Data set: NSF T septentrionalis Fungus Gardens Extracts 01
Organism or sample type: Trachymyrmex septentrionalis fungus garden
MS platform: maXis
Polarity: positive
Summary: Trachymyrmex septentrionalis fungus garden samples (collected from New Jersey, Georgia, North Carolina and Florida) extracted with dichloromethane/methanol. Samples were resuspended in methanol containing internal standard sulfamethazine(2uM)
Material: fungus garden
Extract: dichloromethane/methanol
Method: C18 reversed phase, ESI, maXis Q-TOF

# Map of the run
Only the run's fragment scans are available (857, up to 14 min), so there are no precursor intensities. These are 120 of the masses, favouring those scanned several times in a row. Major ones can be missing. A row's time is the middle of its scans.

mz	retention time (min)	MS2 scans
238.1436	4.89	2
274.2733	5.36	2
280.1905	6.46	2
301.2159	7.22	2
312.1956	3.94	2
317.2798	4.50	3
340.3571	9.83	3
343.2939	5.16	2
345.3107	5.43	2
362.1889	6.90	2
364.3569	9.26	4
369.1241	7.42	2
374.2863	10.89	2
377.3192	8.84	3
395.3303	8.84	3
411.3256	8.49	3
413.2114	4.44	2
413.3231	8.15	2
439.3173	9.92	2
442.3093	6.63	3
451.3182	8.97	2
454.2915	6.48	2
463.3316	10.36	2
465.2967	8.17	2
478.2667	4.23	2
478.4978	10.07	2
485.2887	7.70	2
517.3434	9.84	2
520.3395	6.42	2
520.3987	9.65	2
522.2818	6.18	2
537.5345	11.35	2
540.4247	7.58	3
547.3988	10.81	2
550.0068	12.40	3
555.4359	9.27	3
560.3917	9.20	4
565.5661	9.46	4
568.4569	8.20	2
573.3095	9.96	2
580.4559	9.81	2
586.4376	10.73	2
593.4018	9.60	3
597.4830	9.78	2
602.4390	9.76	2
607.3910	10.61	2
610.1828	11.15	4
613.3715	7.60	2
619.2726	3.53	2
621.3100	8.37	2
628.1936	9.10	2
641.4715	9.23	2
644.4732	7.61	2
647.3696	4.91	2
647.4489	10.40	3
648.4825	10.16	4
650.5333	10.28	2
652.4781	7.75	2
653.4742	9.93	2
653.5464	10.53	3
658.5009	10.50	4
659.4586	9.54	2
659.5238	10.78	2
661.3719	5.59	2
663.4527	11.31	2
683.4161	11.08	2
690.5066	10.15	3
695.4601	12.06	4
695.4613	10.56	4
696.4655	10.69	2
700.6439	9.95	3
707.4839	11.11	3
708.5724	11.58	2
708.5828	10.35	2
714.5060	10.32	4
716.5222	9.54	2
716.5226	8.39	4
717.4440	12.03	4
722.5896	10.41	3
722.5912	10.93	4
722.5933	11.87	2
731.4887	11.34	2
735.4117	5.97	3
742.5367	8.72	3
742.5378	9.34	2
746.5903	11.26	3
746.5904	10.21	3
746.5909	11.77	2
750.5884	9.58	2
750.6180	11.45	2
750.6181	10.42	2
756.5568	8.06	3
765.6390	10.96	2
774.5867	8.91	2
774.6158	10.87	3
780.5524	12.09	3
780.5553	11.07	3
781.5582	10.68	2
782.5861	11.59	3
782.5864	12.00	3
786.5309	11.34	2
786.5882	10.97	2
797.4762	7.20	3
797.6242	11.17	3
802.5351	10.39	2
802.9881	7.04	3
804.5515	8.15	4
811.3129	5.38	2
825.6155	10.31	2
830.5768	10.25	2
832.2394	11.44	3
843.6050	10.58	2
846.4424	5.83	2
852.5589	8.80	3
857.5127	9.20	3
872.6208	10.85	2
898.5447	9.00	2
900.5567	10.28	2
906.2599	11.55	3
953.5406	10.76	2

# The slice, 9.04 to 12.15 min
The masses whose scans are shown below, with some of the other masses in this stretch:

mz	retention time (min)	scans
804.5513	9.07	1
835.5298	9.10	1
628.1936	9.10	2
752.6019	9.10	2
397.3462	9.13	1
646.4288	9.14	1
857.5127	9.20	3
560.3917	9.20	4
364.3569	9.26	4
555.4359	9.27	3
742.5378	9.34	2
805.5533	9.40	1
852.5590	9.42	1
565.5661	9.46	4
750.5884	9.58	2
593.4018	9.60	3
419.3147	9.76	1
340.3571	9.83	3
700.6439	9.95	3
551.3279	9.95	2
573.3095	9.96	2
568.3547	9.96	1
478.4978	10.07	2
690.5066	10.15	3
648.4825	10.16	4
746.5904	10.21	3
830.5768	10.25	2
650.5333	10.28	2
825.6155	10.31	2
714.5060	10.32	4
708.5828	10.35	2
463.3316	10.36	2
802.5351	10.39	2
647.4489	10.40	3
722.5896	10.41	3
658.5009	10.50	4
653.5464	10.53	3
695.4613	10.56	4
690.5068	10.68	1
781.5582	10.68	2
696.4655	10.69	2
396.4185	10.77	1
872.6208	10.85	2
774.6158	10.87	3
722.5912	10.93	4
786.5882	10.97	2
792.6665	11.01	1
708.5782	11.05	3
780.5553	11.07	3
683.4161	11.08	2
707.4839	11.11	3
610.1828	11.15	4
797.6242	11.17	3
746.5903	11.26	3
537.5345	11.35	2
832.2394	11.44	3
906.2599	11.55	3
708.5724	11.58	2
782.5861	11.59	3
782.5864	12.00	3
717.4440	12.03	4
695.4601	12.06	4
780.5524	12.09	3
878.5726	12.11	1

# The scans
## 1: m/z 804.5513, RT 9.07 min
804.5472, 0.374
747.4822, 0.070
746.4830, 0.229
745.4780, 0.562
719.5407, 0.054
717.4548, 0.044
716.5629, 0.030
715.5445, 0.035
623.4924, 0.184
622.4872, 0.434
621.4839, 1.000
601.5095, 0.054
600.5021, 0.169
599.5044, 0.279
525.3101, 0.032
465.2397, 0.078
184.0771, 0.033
Tentatively the lipid PC 36:4 (C44H80NO8P, [M+Na]+). Estimated probability 0.55.
Assigned peaks:
- 465.2397 C25H38O6P+
- 599.5044 C39H67O4+
- 745.4780 C41H71NaO8P+
- 804.5472 precursor

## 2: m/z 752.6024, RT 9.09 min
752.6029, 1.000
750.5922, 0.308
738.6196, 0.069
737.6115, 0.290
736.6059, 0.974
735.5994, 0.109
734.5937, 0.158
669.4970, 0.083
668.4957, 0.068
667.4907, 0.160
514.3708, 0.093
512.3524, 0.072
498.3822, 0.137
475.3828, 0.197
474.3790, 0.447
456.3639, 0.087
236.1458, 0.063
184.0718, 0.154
Tentative composition C44H82NO8+. This scan alone may not settle the call.

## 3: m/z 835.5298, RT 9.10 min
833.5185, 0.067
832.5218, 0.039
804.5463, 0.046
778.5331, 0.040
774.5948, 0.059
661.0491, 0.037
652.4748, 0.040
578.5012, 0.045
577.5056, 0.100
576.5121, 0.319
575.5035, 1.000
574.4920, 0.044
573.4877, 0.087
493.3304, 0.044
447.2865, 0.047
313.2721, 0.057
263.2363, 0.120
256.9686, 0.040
Likely formula C43H79O13P ([M+H]+, ion C43H80O13P+). Estimated probability 0.74.
Assigned peaks:
- 263.2363 C18H31O+
- 313.2721 C19H37O3+
- 447.2865 C23H44O6P+
- 493.3304 C25H50O7P+
- 573.4877 C37H65O4+
- 575.5035 C37H67O4+
- 576.5121 C37H68O4+•

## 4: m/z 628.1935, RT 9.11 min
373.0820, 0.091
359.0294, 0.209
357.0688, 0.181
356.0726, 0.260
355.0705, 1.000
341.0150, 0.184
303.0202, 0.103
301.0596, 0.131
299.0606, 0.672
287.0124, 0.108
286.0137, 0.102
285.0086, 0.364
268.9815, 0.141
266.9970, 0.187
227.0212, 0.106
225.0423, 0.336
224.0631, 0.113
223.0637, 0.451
Likely siloxane background ion. Estimated probability 0.95.

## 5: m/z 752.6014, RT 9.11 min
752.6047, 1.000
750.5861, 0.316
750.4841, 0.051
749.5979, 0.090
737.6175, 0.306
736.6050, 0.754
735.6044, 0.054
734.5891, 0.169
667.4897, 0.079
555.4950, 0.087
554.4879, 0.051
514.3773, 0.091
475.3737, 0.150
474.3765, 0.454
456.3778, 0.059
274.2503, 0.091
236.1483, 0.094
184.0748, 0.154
Tentative composition C44H82NO8+. This scan alone may not settle the call.

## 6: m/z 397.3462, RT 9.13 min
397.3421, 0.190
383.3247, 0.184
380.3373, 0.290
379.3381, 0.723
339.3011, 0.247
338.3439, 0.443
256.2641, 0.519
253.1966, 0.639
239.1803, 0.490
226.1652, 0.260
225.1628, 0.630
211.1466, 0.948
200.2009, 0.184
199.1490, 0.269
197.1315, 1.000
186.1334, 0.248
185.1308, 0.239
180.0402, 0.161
Ion formula C28H45O+; adduct and structure open.

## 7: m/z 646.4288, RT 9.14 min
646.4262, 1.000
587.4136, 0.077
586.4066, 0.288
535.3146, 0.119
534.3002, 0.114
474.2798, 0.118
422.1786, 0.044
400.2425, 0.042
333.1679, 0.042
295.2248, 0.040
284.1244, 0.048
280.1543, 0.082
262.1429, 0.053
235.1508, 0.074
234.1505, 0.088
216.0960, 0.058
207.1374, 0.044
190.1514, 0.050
Tentative composition C35H61NNaO8+. Estimated probability 0.54.
Assigned peaks:
- 207.1374 C13H19O2+
- 262.1429 C15H20NO3+
- 280.1543 C15H22NO4+
- 284.1244 C15H19NNaO3+
- 295.2248 C16H32NaO3+
- 422.1786 C19H29NNaO8+
- 586.4066 C33H57NNaO6+
- 587.4136 C33H58NNaO6+•
- 646.4262 precursor

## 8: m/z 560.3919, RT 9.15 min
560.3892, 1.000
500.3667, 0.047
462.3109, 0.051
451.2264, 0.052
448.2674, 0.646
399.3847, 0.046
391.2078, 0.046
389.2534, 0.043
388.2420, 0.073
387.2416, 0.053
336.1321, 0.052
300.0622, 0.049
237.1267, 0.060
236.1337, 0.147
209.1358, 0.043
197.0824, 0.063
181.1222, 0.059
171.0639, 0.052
Likely formula C31H55NO6 ([M+Na]+, ion C31H55NNaO6+). This scan alone may not settle the call. Estimated probability 0.78.
Assigned peaks:
- 181.1222 C11H17O2+
- 237.1267 C17H17O+
- 391.2078 C20H32NaO6+
- 448.2674 C23H39NNaO6+
- 560.3892 precursor

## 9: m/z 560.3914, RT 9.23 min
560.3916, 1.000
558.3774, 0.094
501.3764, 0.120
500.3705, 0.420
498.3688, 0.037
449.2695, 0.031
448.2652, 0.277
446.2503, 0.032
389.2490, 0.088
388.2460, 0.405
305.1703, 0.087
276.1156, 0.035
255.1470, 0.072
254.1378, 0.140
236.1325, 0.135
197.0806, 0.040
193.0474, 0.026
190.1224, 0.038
Likely formula C31H55NO6 ([M+Na]+, ion C31H55NNaO6+). Estimated probability 0.81.
Assigned peaks:
- 190.1224 C12H16NO+
- 193.0474 C8H10NaO4+
- 197.0806 C10H13O4+
- 254.1378 C13H20NO4+
- 255.1470 C13H21NO4+•
- 388.2460 C21H35NNaO4+
- 446.2503 C23H37NNaO6+
- 448.2652 C23H39NNaO6+
- 500.3705 C29H51NNaO4+
- 560.3916 precursor

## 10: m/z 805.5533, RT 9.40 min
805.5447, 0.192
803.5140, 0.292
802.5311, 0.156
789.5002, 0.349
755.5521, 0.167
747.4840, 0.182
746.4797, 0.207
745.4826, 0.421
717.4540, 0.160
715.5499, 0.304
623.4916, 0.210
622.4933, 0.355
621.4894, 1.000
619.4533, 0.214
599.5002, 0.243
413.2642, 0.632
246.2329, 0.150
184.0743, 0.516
Ion formula C44H80NNaO8P+; adduct and structure open. The selected precursor is its M+1 isotope peak.

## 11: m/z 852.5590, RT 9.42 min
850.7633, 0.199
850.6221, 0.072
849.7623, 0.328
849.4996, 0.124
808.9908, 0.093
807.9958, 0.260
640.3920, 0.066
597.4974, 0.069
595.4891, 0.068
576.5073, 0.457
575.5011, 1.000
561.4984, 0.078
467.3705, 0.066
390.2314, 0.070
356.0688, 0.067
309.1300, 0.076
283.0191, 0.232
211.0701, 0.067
Tentative composition C43H83NO13P+.

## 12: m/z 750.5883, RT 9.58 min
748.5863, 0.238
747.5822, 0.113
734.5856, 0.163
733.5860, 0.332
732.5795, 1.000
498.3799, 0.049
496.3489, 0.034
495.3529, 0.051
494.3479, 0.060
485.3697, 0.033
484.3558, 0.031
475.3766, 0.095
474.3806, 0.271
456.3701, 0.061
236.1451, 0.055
Tentative composition C44H80NO8+. Estimated probability 0.84.
Assigned peaks:
- 456.3701 C26H50NO5+
- 474.3806 C26H52NO6+
- 475.3766 C30H51O4+
- 494.3479 C28H48NO6+
- 498.3799 C28H52NO6+
- 732.5795 C44H78NO7+
- 733.5860 C44H79NO7+•

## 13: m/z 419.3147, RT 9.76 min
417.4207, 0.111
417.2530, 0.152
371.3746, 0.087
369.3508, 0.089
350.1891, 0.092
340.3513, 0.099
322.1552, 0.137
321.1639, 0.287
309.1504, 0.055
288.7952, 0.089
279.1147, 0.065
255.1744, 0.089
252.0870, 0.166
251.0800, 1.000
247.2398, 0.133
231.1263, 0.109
Tentative composition C26H43O4+. This scan alone may not settle the call. Some main peaks are unassigned, so the spectrum may be mixed.

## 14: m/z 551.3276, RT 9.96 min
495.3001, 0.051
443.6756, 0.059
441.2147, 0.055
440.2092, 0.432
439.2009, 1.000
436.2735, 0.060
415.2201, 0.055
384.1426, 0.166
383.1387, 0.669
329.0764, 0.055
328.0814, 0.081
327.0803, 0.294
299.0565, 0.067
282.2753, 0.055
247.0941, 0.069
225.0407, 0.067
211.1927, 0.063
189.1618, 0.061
Likely formula C34H47O4P ([M+H]+, ion C34H48O4P+). Estimated probability 0.91.
Assigned peaks:
- 383.1387 C22H24O4P+
- 439.2009 C26H32O4P+
- 440.2092 C26H33O4P+•
- 495.3001 C31H44O3P+
Structure candidates for C34H47O4P [M+H]+, most likely first:
- bis(2,4-ditert-butylphenyl) phenyl phosphate, CC(C)(C)c1ccc(OP(=O)(Oc2ccccc2)Oc2ccc(C(C)(C)C)cc2C(C)(C)C)c(C(C)(C)C)c1: 0.21
- CC(C)(C)c1ccc(OP(=O)(Oc2ccc(C(C)(C)C)cc2)Oc2ccc(C(C)(C)C)cc2C(C)(C)C)cc1 (in silico): 0.03
- other: 0.76

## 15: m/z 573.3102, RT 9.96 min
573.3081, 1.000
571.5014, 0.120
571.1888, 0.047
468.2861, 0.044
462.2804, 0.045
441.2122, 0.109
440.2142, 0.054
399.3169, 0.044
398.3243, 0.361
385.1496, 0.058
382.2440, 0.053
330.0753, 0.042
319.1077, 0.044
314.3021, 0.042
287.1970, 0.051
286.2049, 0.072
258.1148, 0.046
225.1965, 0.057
Appears at about the same time as scan 14, and together they fit one molecule, C34H47O4P, as [M+H]+ there and [M+Na]+ here. That would make the ion C34H47NaO4P+.

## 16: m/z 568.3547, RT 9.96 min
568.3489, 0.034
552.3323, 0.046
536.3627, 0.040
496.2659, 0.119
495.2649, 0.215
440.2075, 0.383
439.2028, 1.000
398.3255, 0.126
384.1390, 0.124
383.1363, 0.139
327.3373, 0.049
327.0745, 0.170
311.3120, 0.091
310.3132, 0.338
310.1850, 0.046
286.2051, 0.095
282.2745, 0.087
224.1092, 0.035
Appears at about the same time as scan 14, and the two masses fit one molecule, C34H47O4P, as [M+H]+ there and [M+NH4]+ here. So this ion is probably C34H51NO4P+.

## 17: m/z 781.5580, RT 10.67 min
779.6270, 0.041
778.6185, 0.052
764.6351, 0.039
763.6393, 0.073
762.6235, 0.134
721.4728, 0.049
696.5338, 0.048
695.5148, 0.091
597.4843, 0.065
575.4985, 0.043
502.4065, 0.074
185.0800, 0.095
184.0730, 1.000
Tentatively the lipid PC 36:5 (C44H78NO8P, [M+H]+). The selected precursor is its M+1 isotope peak. Estimated probability 0.58.

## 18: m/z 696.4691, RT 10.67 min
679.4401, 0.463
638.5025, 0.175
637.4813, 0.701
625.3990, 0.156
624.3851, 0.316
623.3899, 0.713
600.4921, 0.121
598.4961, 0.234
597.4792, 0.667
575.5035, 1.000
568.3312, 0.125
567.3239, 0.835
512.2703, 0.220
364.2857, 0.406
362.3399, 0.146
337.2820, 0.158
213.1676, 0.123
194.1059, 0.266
Tentative composition C40H68NNaO5P+. This scan alone may not settle the call.

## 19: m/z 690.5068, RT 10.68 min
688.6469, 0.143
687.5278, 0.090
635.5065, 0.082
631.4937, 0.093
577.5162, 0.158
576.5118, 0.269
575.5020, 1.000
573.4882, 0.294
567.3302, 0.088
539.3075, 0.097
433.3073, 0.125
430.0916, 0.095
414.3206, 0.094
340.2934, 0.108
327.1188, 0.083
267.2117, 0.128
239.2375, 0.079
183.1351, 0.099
Ion formula C37H73NO8P+; adduct and structure open. Estimated probability 0.91.
Assigned peaks:
- 239.2375 C16H31O+
- 267.2117 C20H27+
- 327.1188 C12H24O8P+
- 414.3206 C23H44NO5+
- 433.3073 C23H46O5P+
- 576.5118 C33H71NO4P+

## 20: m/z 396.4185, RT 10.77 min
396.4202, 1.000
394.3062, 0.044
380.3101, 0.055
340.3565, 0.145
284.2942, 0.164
Ion formula C26H54NO+; adduct and structure open. Estimated probability 0.97.
Assigned peaks:
- 284.2942 C18H38NO+
- 340.3565 C22H46NO+
- 396.4202 precursor
Structure candidates for C26H53NO [M+H]+, most likely first:
- N,N-dibutyloctadecanamide, CCCCCCCCCCCCCCCCCC(=O)N(CCCC)CCCC: 0.26
- 16-methyl-N-octylheptadecanamide, CCCCCCCCNC(=O)CCCCCCCCCCCCCCC(C)C: 0.05
- N-octyloctadecanamide, CCCCCCCCCCCCCCCCCC(=O)NCCCCCCCC: 0.04
- other: 0.65

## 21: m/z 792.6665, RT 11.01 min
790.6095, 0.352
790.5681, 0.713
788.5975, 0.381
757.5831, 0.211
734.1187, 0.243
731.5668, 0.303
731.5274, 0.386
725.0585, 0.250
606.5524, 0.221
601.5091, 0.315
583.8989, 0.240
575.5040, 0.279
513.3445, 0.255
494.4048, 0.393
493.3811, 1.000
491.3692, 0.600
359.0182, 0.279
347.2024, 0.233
No annotation.

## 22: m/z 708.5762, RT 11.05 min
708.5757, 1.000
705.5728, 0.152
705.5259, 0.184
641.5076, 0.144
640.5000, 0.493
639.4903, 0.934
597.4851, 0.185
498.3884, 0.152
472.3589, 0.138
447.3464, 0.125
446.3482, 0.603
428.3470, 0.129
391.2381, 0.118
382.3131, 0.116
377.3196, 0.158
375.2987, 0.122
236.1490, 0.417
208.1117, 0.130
Tentative composition C42H78NO7+.

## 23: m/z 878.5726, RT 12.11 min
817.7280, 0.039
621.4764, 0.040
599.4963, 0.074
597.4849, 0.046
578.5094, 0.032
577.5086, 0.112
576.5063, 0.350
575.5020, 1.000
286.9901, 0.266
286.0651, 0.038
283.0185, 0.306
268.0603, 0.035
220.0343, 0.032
Likely formula C45H84NO13P ([M+H]+, ion C45H85NO13P+). Estimated probability 0.93. Likely class: Glycerophospholipids.
Assigned peaks:
- 575.5020 C37H67O4+
- 597.4849 C32H70O7P+

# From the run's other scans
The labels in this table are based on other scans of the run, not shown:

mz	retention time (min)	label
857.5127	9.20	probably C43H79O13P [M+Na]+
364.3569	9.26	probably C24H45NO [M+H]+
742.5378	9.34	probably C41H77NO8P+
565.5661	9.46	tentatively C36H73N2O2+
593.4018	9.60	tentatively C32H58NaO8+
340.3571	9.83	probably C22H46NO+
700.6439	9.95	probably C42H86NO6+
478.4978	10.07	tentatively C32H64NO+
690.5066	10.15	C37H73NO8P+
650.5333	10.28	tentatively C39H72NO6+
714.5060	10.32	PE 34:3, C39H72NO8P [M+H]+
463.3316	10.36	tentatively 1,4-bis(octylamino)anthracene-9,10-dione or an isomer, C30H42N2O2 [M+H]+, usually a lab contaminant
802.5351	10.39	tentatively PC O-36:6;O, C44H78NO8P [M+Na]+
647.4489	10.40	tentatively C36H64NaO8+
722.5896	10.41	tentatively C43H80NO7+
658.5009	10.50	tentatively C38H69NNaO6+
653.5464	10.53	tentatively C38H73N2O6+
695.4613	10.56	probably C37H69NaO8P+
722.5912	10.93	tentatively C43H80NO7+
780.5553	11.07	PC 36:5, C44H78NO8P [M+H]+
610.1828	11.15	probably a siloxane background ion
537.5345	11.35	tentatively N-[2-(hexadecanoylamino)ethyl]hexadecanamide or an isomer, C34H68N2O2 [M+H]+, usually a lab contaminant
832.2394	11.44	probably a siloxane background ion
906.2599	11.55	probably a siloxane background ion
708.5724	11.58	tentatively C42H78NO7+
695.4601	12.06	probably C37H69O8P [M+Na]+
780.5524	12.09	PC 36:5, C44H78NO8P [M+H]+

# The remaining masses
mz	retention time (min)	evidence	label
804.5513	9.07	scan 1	tentatively PC 36:4, C44H80NO8P [M+Na]+
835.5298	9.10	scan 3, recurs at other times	probably C43H79O13P [M+H]+ (perhaps background, or a peak's tail)
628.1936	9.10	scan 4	probably a siloxane background ion
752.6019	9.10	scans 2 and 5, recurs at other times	tentatively C44H82NO8+ (perhaps background, or a peak's tail)
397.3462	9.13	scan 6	probably C28H45O+
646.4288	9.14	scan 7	tentatively C35H61NNaO8+
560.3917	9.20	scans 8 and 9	probably C31H55NO6 [M+Na]+
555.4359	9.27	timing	probably [M+NH4]+ of the molecule that gives 560.3917 (C31H55NO6)
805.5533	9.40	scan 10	perhaps an isotope peak of C44H80NNaO8P+
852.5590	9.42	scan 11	tentatively C43H83NO13P+
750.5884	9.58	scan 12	tentatively C44H80NO8+
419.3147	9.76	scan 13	tentatively C26H43O4+ (the spectrum may be mixed)
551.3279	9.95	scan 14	probably C34H47O4P [M+H]+
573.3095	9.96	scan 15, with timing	probably [M+Na]+ of the molecule that gives 551.3279 (C34H47O4P)
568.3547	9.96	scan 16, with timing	probably [M+NH4]+ of the molecule that gives 551.3279 (C34H47O4P)
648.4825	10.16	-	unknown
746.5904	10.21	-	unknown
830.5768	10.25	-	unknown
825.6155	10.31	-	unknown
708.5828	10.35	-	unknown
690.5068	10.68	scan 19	C37H73NO8P+
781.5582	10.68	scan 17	perhaps an isotope peak of C44H79NO8P+
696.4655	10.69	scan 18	tentatively C40H68NNaO5P+
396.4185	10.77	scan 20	C26H54NO+
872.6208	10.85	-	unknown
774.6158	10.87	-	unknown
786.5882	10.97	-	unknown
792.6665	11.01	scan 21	unknown
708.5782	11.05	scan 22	tentatively C42H78NO7+
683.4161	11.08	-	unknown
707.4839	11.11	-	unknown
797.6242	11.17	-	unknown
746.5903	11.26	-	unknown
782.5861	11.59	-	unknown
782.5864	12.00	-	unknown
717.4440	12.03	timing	probably [M+2Na-H]+ of the molecule that gives 695.4601 (C37H69O8P)
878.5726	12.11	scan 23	probably C45H84NO13P [M+H]+

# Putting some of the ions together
- At 9.20 min, 2 masses probably come from one molecule, C31H55NO6: 560.3917 [M+Na]+ and 555.4359 [M+NH4]+.
- At 9.95 min, 3 masses probably come from one molecule, C34H47O4P: 551.3279 [M+H]+, 573.3095 [M+Na]+ and 568.3547 [M+NH4]+.
- At 12.06 min, 2 masses probably come from one molecule, C37H69O8P: 695.4601 [M+Na]+ and 717.4440 [M+2Na-H]+.